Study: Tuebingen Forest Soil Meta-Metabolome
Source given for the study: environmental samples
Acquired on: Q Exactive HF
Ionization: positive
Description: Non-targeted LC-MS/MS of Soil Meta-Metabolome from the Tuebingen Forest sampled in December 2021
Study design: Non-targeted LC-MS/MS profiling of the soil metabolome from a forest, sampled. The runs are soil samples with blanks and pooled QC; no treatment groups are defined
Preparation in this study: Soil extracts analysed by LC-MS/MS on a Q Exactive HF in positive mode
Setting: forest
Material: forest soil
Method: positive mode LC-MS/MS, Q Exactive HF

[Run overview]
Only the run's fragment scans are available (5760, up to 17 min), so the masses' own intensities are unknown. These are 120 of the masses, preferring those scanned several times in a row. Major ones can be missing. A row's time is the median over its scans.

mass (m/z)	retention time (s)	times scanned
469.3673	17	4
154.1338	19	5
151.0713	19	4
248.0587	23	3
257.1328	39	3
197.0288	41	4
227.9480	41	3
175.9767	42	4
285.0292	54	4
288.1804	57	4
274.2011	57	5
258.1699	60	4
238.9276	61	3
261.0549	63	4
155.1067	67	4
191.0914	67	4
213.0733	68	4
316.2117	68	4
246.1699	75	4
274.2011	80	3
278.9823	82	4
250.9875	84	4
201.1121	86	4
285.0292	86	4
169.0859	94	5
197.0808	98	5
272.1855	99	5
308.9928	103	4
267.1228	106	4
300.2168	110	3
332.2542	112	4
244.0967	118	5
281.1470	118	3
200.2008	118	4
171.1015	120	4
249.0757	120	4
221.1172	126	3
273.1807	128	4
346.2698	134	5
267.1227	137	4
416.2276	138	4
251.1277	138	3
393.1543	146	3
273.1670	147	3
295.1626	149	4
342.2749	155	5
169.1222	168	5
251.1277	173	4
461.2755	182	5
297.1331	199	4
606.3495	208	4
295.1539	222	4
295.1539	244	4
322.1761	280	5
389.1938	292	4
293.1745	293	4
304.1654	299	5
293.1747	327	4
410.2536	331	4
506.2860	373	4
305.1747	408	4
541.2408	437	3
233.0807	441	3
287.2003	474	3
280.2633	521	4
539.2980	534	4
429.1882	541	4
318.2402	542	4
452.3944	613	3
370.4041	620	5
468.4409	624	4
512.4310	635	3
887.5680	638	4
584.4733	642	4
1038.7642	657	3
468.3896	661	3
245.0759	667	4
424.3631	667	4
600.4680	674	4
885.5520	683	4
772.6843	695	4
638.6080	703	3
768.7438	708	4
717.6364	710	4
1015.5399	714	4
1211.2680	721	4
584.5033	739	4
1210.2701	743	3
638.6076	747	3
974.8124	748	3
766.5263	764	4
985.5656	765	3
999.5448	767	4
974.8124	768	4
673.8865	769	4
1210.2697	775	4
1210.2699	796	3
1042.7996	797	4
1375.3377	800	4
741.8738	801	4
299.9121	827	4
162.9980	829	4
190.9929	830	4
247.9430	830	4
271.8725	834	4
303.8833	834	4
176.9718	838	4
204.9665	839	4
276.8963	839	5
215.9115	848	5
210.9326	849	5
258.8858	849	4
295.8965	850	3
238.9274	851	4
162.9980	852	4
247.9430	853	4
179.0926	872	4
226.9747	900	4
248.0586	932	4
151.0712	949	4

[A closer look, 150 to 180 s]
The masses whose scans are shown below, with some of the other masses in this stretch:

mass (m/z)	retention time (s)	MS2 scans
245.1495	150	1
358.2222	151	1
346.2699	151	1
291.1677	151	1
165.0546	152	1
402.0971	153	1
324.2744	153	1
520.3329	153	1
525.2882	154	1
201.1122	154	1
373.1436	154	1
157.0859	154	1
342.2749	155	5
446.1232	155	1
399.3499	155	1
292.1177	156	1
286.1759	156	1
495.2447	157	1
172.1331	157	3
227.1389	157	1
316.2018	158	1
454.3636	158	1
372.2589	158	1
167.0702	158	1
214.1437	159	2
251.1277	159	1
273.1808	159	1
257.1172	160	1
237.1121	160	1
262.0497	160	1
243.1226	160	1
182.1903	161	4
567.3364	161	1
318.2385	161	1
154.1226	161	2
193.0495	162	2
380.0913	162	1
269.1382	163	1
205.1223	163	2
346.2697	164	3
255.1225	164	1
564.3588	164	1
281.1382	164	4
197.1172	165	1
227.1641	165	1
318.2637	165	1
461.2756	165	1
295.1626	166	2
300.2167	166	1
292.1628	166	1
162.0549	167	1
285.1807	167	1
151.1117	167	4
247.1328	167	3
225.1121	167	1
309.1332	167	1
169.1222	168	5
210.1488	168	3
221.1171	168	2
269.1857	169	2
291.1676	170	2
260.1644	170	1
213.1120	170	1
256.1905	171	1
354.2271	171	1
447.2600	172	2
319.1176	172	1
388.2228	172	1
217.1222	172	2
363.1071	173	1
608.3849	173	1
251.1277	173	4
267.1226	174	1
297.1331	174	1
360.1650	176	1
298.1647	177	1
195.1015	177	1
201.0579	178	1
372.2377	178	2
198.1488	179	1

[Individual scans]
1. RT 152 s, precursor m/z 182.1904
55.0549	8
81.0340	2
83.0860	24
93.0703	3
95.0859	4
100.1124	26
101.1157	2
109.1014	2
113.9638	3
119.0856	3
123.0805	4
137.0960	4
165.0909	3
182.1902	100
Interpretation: Composition C12H24N+; not identified further. Likely class: Organonitrogen compounds.
Fragment ions: 182.1902: precursor; 109.1014: C8H13+ (loss of C4H11N); 100.1124: C6H14N+ (loss of C6H10); 95.0859: C7H11+ (loss of C5H13N); 93.0703: C7H9+; 83.0860: C6H11+ (loss of C6H13N); 55.0549: C4H7+

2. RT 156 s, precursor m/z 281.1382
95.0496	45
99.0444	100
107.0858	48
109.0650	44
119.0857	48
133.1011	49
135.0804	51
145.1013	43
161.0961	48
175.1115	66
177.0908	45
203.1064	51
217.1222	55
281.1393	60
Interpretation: Ion C15H21O5+, likely [M+H]+ of C15H20O5; structure open.
Fragment ions: 281.1393: precursor; 217.1222: C14H17O2+ (loss of CH2O2 + H2O); 203.1064: C13H15O2+ (loss of C2H6O3); 177.0908: C11H13O2+; 175.1115: C12H15O+; 161.0961: C11H13O+; 119.0857: C9H11+; 109.0650: C7H9O+; 107.0858: C8H11+; 99.0444: C5H7O2+; 95.0496: C6H7O+

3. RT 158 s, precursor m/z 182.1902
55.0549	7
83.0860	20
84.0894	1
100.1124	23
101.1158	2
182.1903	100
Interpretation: Composition C12H24N+; not identified further.
Fragment ions: 182.1903: precursor; 100.1124: C6H14N+ (loss of C6H10); 83.0860: C6H11+ (loss of C6H13N); 55.0549: C4H7+

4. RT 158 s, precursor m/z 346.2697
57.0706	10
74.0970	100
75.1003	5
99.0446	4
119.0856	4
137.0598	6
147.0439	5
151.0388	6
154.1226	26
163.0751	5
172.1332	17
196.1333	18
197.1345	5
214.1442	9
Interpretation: By mass alone: 172.1332 C9H18NO2+, 154.1226 C9H16NO+, 74.0970 C4H12N+. Ranked ion formulas (unconfirmed): C17H36N3O4+, score 0.47. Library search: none.

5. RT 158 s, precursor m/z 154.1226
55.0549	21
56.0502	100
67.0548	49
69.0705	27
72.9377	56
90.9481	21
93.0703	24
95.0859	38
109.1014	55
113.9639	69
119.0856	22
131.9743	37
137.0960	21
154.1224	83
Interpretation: Composition C9H16NO+; not identified further.
Fragment ions: 154.1224: precursor; 137.0960: C9H13O+ (loss of NH3); 119.0856: C9H11+ (loss of H2O + NH3); 109.1014: C8H13+ (loss of CH3NO); 95.0859: C7H11+ (loss of C2H5NO); 93.0703: C7H9+ (loss of C2H7NO); 69.0705: C5H9+ (loss of C4H7NO); 67.0548: C5H7+ (loss of C4H9NO); 56.0502: C3H6N+ (loss of C6H10O); 55.0549: C4H7+ (loss of C5H9NO)

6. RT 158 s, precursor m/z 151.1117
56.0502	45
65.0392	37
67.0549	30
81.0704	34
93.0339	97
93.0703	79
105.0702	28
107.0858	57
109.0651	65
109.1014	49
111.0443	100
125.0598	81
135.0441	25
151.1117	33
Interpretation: Composition C10H15O+; not identified further.
Fragment ions: 151.1117: precursor; 109.1014: C8H13+ (loss of C2H2O); 109.0651: C7H9O+ (loss of C3H6); 107.0858: C8H11+ (loss of C2H4O); 105.0702: C8H9+ (loss of C2H6O); 93.0703: C7H9+ (loss of C3H6O); 93.0339: C6H5O+ (loss of C4H10); 81.0704: C6H9+ (loss of C4H6O); 67.0549: C5H7+ (loss of C5H8O); 65.0392: C5H5+ (loss of C5H10O)

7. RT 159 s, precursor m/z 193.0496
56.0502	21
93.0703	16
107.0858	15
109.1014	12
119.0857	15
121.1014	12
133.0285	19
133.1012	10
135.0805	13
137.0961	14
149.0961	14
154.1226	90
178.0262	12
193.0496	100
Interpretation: Best ion formula, uncertain: C10H9O4+. Some main peaks are unassigned, so the spectrum may be mixed.

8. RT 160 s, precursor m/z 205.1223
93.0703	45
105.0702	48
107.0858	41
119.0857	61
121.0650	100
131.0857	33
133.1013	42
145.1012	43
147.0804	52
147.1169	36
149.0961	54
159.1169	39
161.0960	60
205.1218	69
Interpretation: Composition C13H17O2+; not identified further.
Fragment ions: 205.1218: precursor; 161.0960: C11H13O+ (loss of C2H4O); 147.1169: C11H15+ (loss of C2H2O2); 121.0650: C8H9O+ (loss of C5H8O); 119.0857: C9H11+ (loss of C4H6O2); 107.0858: C8H11+ (loss of C5H6O2); 105.0702: C8H9+; 93.0703: C7H9+

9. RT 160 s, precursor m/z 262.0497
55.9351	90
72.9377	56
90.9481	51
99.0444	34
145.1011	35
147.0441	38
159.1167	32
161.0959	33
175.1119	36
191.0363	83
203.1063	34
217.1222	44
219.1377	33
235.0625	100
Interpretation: Probably not a sample metabolite as such: iron adduct ion, FeC9H18O5+.

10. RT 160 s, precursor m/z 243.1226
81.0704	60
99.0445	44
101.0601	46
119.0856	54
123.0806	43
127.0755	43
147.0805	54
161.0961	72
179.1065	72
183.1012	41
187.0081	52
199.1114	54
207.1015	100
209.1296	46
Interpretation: Ion C12H19O5+, likely [M+H]+ of C12H18O5; structure open.
Fragment ions: 207.1015: C12H15O3+ (loss of 2 H2O); 183.1012: C10H15O3+ (loss of C2H4O2); 179.1065: C11H15O2+ (loss of CH2O2 + H2O); 161.0961: C11H13O+; 127.0755: C7H11O2+; 119.0856: C9H11+; 101.0601: C5H9O2+; 99.0445: C5H7O2+; 81.0704: C6H9+

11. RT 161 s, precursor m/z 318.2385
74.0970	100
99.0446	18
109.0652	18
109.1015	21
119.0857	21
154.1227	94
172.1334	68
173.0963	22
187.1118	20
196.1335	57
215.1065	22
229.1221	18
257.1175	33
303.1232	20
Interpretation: By mass alone: 172.1334 C9H18NO2+, 154.1227 C9H16NO+, 109.1015 C8H13+, 109.0652 C7H9O+, 99.0446 C5H7O2+, 74.0970 C4H12N+. Ranked ion formulas (unconfirmed): C15H32N3O4+, score 0.31. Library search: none.

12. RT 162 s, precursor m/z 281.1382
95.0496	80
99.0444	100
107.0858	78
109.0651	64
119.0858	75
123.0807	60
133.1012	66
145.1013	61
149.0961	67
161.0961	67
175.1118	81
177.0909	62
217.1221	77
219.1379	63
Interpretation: Ion C15H21O5+, likely [M+H]+ of C15H20O5; structure open.
Possible structures for C15H20O5 [M+H]+ (probability): CC1=C2CCC(C)C3CCC4(C)OOC23C(OC1=O)O4, p=0.12; none of these, p=0.88
Fragment ions: 219.1379: C14H19O2+ (loss of CH2O3); 217.1221: C14H17O2+ (loss of CH2O2 + H2O); 177.0909: C11H13O2+; 175.1118: C12H15O+; 161.0961: C11H13O+; 119.0858: C9H11+; 109.0651: C7H9O+; 107.0858: C8H11+; 99.0444: C5H7O2+; 95.0496: C6H7O+

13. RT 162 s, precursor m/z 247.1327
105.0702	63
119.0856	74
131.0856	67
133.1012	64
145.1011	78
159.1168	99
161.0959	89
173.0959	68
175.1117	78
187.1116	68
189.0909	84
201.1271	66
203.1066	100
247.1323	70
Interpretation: Composition C15H19O3+; not identified further.
Fragment ions: 247.1323: precursor; 203.1066: C13H15O2+ (loss of C2H4O); 201.1271: C14H17O+ (loss of CH2O2); 189.0909: C12H13O2+ (loss of C3H6O); 187.1116: C13H15O+ (loss of C2H4O2); 175.1117: C12H15O+ (loss of C3H4O2); 173.0959: C12H13O+ (loss of C3H6O2); 161.0959: C11H13O+ (loss of C4H6O2); 119.0856: C9H11+; 105.0702: C8H9+

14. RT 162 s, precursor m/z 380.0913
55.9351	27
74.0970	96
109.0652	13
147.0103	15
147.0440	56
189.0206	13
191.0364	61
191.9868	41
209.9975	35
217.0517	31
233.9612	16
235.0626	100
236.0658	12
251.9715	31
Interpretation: By mass alone: 109.0652 C7H9O+, 74.0970 C4H12N+. Ranked ion formulas (unconfirmed): C16H18N3O6S+, score 0.18. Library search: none.

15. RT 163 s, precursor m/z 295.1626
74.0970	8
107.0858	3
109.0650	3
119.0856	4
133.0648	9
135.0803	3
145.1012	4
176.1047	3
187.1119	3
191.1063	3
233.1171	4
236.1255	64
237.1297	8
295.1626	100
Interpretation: Composition C13H24N2NaO4+; not identified further. This ion alone may not settle the call.
Fragment ions: 295.1626: precursor; 236.1255: C11H19NNaO3+ (loss of C2H5NO); 191.1063: C12H15O2+; 176.1047: C9H15NNaO+; 133.0648: C9H9O+; 119.0856: C9H11+; 109.0650: C7H9O+; 107.0858: C8H11+; 74.0970: C4H12N+

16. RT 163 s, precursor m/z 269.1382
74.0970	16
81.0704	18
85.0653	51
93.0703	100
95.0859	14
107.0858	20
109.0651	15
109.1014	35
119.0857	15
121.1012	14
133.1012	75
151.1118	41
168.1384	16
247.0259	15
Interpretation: Ion C14H21O5+, likely [M+H]+ of C14H20O5; structure open.
Possible structures for C14H20O5 [M+H]+ (probability): CC1CCC2C(C)C(=O)OC3OC4CCC1C32OO4, p=0.19; CC(=O)C1CCC(C)C2CCC3(C)OOC12C(=O)O3, p=0.08; CC1CCC2CC(=O)OC3OC4(C)CCC1C23OO4, p=0.08; CC1CCC2C(=O)COC3OC4(C)CCC1C32OO4, p=0.04; none of these, p=0.61
Fragment ions: 151.1118: C10H15O+; 119.0857: C9H11+; 109.1014: C8H13+; 109.0651: C7H9O+; 107.0858: C8H11+; 95.0859: C7H11+; 93.0703: C7H9+; 85.0653: C5H9O+; 81.0704: C6H9+

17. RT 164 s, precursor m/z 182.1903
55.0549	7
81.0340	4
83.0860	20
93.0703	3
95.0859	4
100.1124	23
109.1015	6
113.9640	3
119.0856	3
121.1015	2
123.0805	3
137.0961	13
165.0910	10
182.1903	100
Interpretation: Composition C12H24N+; not identified further.
Fragment ions: 182.1903: precursor; 109.1015: C8H13+ (loss of C4H11N); 100.1124: C6H14N+ (loss of C6H10); 95.0859: C7H11+ (loss of C5H13N); 93.0703: C7H9+; 83.0860: C6H11+ (loss of C6H13N); 55.0549: C4H7+

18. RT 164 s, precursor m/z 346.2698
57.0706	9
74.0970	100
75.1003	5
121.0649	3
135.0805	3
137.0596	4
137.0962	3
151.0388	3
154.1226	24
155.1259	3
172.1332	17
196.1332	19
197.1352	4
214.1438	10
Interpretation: By mass alone: 172.1332 C9H18NO2+, 154.1226 C9H16NO+, 74.0970 C4H12N+. Ranked ion formulas (unconfirmed): C17H36N3O4+, score 0.43. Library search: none.

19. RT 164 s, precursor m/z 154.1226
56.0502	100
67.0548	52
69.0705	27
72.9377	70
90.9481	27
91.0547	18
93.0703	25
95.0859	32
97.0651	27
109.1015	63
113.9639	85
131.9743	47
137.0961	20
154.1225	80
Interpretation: [M+H-H2O]+ of C9H17NO2; a weak lead is gabapentin, NCC1(CC(=O)O)CCCCC1 or something close to it.
Possible structures for C9H17NO2 [M+H-H2O]+ (probability): gabapentin, NCC1(CC(=O)O)CCCCC1, p=0.19; none of these, p=0.81
Fragment ions: 154.1225: precursor; 137.0961: C9H13O+ (loss of NH3); 109.1015: C8H13+ (loss of CH3NO); 97.0651: C6H9O+ (loss of C3H7N); 95.0859: C7H11+ (loss of C2H5NO); 93.0703: C7H9+ (loss of C2H7NO); 91.0547: C7H7+; 69.0705: C5H9+ (loss of C4H7NO); 67.0548: C5H7+ (loss of C4H9NO); 56.0502: C3H6N+ (loss of C6H10O)

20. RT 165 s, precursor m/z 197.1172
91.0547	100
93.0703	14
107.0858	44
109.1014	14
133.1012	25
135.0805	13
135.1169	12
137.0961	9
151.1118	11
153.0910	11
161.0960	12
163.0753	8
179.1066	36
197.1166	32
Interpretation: Composition C11H17O3+; not identified further.
Fragment ions: 197.1166: precursor; 179.1066: C11H15O2+ (loss of H2O); 163.0753: C10H11O2+; 161.0960: C11H13O+ (loss of 2 H2O); 153.0910: C9H13O2+ (loss of C2H4O); 151.1118: C10H15O+ (loss of CH2O2); 137.0961: C9H13O+ (loss of C2H4O2); 135.1169: C10H15+ (loss of CH2O3); 109.1014: C8H13+ (loss of C3H4O3); 107.0858: C8H11+ (loss of C3H6O3); 93.0703: C7H9+; 91.0547: C7H7+

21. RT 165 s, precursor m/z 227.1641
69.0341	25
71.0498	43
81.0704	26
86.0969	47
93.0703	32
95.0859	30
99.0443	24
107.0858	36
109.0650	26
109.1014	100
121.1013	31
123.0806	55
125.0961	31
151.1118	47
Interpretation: By mass alone: 151.1118 C10H15O+, 125.0961 C8H13O+, 109.1014 C8H13+, 109.0650 C7H9O+, 107.0858 C8H11+, 99.0443 C5H7O2+, 95.0859 C7H11+, 93.0703 C7H9+, 81.0704 C6H9+, 71.0498 C4H7O+, 69.0341 C4H5O+. No confident formula. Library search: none.

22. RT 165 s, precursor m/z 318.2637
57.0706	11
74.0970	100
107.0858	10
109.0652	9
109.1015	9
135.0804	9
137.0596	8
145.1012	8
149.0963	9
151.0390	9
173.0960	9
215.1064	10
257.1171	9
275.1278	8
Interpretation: Ranked ion formulas (unconfirmed): C17H36NO4+, score 0.71. If C17H36NO4+: peaks explained: 137.0596 C8H9O2+, 109.1015 C8H13+, 109.0652 C7H9O+, 107.0858 C8H11+, 57.0706 C4H9+. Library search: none.

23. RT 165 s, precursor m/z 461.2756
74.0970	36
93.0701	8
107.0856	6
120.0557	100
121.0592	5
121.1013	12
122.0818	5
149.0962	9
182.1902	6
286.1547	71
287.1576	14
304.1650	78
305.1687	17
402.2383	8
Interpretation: By mass alone: 120.0557 C6H6N3+, 107.0856 C8H11+, 93.0701 C7H9+, 74.0970 C4H12N+. No confident formula. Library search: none.

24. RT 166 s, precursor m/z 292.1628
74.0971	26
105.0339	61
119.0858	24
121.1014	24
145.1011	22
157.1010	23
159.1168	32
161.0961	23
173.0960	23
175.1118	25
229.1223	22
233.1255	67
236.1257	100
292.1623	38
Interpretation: By mass alone: 119.0858 C9H11+, 74.0971 C4H12N+. No confident formula. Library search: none.

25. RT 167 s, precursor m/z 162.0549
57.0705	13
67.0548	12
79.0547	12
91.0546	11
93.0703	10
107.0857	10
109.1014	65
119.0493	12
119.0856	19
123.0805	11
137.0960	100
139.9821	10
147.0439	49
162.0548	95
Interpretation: Best ion formula, uncertain: C9H8NO2+. Some main peaks are unassigned, so the spectrum may be mixed.

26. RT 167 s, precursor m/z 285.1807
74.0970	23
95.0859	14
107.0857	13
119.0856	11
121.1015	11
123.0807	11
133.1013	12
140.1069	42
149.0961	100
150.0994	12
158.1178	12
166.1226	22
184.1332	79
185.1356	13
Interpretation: Best ion formula, uncertain: C14H25N2O4+. This spectrum alone may not be enough to confirm it.
Fragment ions: 184.1332: C10H18NO2+; 166.1226: C10H16NO+; 158.1178: C8H16NO2+; 140.1069: C8H14NO+; 119.0856: C9H11+; 107.0857: C8H11+; 95.0859: C7H11+; 74.0970: C4H12N+

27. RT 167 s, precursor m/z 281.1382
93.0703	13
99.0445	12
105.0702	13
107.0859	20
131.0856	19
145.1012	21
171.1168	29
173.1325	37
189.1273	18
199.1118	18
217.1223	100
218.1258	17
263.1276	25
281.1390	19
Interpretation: Ion C15H21O5+, likely [M+H]+ of C15H20O5; structure open.
Fragment ions: 281.1390: precursor; 263.1276: C15H19O4+ (loss of H2O); 217.1223: C14H17O2+ (loss of CH2O2 + H2O); 199.1118: C14H15O+; 189.1273: C13H17O+ (loss of C2H4O4); 173.1325: C13H17+; 171.1168: C13H15+; 107.0859: C8H11+; 105.0702: C8H9+; 99.0445: C5H7O2+; 93.0703: C7H9+

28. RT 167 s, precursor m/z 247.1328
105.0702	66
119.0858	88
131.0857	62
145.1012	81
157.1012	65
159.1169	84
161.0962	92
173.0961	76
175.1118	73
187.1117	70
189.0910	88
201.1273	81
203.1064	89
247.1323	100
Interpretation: Composition C15H19O3+; not identified further.
Fragment ions: 247.1323: precursor; 203.1064: C13H15O2+ (loss of C2H4O); 201.1273: C14H17O+ (loss of CH2O2); 189.0910: C12H13O2+ (loss of C3H6O); 187.1117: C13H15O+ (loss of C2H4O2); 175.1118: C12H15O+ (loss of C3H4O2); 173.0961: C12H13O+ (loss of C3H6O2); 161.0962: C11H13O+ (loss of C4H6O2); 157.1012: C12H13+ (loss of C3H6O3); 119.0858: C9H11+; 105.0702: C8H9+

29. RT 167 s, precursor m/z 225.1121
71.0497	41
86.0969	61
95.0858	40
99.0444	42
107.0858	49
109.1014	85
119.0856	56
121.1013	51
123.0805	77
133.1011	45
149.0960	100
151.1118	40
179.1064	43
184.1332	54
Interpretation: Losses from the precursor: CH2O2 to 179.1064, C2H2O3 to 151.1118. By mass alone: 151.1118 C10H15O+, 119.0856 C9H11+, 109.1014 C8H13+, 107.0858 C8H11+, 99.0444 C5H7O2+, 95.0858 C7H11+, 86.0969 C5H12N+, 71.0497 C4H7O+. Possible markers: 86.0969 (leucine or isoleucine immonium). No confident formula. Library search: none.

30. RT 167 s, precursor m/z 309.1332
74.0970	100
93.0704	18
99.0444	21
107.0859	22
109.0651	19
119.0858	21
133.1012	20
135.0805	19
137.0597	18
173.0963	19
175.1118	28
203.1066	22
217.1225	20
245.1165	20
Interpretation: Best ion formula, uncertain: C16H21O6+.
Fragment ions: 217.1225: C14H17O2+ (loss of C2H4O4); 203.1066: C13H15O2+; 175.1118: C12H15O+; 173.0963: C12H13O+; 137.0597: C8H9O2+; 119.0858: C9H11+; 109.0651: C7H9O+; 107.0859: C8H11+; 99.0444: C5H7O2+; 93.0704: C7H9+

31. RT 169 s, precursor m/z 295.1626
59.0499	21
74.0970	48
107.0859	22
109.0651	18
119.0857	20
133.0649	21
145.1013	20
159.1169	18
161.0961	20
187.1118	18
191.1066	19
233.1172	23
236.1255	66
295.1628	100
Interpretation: By mass alone: 109.0651 C7H9O+, 107.0859 C8H11+, 74.0970 C4H12N+. No confident formula. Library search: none.

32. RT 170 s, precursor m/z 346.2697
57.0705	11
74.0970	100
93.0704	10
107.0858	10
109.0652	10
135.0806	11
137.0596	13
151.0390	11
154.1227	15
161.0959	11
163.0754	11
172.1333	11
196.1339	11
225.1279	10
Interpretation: By mass alone: 172.1333 C9H18NO2+, 154.1227 C9H16NO+, 109.0652 C7H9O+, 107.0858 C8H11+, 93.0704 C7H9+, 74.0970 C4H12N+. Ranked ion formulas (unconfirmed): C17H36N3O4+, score 0.39. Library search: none.

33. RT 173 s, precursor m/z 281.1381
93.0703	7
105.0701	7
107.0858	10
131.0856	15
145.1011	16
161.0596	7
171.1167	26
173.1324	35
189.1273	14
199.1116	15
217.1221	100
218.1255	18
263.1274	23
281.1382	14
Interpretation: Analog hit: Gibberellin A14 | C=C1CC23CC1CCC2C1(C)CCC(O)C(C)(C(=O)O)C1C3C(=O)O | [M+H]+ | delta -68.0626 | -C5H8. So [M+H]+ of C15H20O5. Treat the relationship as a lead only.
Fragment ions: 281.1382: precursor; 263.1274: C15H19O4+ (loss of H2O); 217.1221: C14H17O2+ (loss of CH2O2 + H2O); 199.1116: C14H15O+; 189.1273: C13H17O+ (loss of C2H4O4); 173.1324: C13H17+; 171.1167: C13H15+; 107.0858: C8H11+; 105.0701: C8H9+; 93.0703: C7H9+

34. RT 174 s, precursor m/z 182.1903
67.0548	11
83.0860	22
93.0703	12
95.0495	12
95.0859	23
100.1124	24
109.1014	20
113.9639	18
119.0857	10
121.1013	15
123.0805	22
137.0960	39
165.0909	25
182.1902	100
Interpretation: Composition C12H24N+; not identified further.

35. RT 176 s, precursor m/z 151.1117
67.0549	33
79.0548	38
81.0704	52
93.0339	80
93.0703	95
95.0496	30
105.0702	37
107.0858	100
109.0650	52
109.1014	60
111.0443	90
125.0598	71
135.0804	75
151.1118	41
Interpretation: Composition C10H15O+; not identified further.
Fragment ions: 151.1118: precursor; 109.1014: C8H13+ (loss of C2H2O); 109.0650: C7H9O+ (loss of C3H6); 107.0858: C8H11+ (loss of C2H4O); 105.0702: C8H9+ (loss of C2H6O); 95.0496: C6H7O+ (loss of C4H8); 93.0703: C7H9+ (loss of C3H6O); 93.0339: C6H5O+ (loss of C4H10); 81.0704: C6H9+ (loss of C4H6O); 79.0548: C6H7+ (loss of C4H8O); 67.0549: C5H7+ (loss of C5H8O)

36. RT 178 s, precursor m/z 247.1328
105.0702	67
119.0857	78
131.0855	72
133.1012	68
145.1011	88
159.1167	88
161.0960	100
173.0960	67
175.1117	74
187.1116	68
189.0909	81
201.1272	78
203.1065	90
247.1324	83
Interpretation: Composition C15H19O3+; not identified further.
Fragment ions: 247.1324: precursor; 203.1065: C13H15O2+ (loss of C2H4O); 201.1272: C14H17O+ (loss of CH2O2); 189.0909: C12H13O2+ (loss of C3H6O); 187.1116: C13H15O+ (loss of C2H4O2); 175.1117: C12H15O+ (loss of C3H4O2); 173.0960: C12H13O+ (loss of C3H6O2); 161.0960: C11H13O+ (loss of C4H6O2); 119.0857: C9H11+; 105.0702: C8H9+

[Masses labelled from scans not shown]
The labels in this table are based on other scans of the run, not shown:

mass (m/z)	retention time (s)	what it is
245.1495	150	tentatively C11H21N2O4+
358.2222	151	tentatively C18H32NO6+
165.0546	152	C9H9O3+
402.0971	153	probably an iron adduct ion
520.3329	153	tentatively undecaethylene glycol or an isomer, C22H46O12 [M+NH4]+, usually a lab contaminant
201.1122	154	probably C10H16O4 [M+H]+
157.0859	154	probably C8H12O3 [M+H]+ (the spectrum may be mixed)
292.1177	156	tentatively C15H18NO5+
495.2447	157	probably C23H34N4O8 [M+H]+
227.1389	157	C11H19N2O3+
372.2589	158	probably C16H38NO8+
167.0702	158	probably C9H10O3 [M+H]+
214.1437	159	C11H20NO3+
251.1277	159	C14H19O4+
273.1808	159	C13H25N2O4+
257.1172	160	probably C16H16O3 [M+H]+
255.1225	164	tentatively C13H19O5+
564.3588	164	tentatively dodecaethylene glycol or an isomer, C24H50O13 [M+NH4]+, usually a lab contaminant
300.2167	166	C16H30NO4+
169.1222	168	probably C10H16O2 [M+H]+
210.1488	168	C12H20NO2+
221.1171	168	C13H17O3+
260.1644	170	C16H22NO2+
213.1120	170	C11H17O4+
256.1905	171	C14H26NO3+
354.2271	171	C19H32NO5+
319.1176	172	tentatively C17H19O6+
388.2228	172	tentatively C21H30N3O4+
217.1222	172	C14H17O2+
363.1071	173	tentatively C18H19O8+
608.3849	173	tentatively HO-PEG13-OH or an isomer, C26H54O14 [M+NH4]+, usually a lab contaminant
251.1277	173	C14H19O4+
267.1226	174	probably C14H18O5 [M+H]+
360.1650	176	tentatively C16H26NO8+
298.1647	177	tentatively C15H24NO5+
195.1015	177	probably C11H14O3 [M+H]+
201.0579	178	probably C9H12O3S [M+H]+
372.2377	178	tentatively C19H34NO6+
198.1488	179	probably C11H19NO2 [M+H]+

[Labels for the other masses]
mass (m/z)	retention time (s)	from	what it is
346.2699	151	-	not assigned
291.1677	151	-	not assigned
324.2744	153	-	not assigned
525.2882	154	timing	probably [M+Na]+ of the molecule that gives 520.3329 (tentatively undecaethylene glycol or an isomer), usually a lab contaminant
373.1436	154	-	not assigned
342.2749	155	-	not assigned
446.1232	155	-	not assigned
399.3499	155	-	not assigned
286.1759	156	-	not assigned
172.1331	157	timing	probably [M+H]+ of the molecule that gives 154.1226 (tentatively gabapentin or an isomer)
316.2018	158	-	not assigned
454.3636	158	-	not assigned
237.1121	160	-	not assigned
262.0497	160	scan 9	probably an iron adduct ion
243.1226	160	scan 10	probably C12H18O5 [M+H]+
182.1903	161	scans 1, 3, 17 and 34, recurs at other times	C12H24N+ (perhaps background, or a peak's tail)
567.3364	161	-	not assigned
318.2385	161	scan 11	not assigned
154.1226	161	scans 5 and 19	tentatively gabapentin or an isomer, C9H17NO2 [M+H-H2O]+
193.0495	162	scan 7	tentatively C10H9O4+ (the spectrum may be mixed)
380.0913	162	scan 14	not assigned
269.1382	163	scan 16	probably C14H20O5 [M+H]+
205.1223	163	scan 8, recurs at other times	C13H17O2+ (perhaps background, or a peak's tail)
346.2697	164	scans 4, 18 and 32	not assigned
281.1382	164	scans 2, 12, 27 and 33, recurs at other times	probably C15H20O5 [M+H]+ (perhaps background, or a peak's tail)
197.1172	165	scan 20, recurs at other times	C11H17O3+ (perhaps background, or a peak's tail)
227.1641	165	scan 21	not assigned
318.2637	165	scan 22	not assigned
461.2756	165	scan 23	not assigned
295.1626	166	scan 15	probably C13H24N2NaO4+
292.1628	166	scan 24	not assigned
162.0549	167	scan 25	tentatively C9H8NO2+ (the spectrum may be mixed)
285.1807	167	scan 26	tentatively C14H25N2O4+
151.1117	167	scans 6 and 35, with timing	probably [M+H-H2O]+ of the molecule that gives 169.1222 (C10H16O2)
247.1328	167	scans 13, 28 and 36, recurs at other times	C15H19O3+ (perhaps background, or a peak's tail)
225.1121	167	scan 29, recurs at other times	not assigned (perhaps background, or a peak's tail)
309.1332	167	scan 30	tentatively C16H21O6+
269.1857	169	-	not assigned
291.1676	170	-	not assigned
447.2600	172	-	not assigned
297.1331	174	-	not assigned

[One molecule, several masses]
- At 153 s, 2 masses probably come from one molecule, tentatively undecaethylene glycol or an isomer (C22H46O12), usually a lab contaminant: 520.3329 [M+NH4]+ and 525.2882 [M+Na]+.
- At 161 s, 2 masses probably come from one molecule, tentatively gabapentin or an isomer (C9H17NO2): 154.1226 [M+H-H2O]+ and 172.1331 [M+H]+.
- At 168 s, 2 masses probably come from one molecule, C10H16O2: 169.1222 [M+H]+ and 151.1117 [M+H-H2O]+.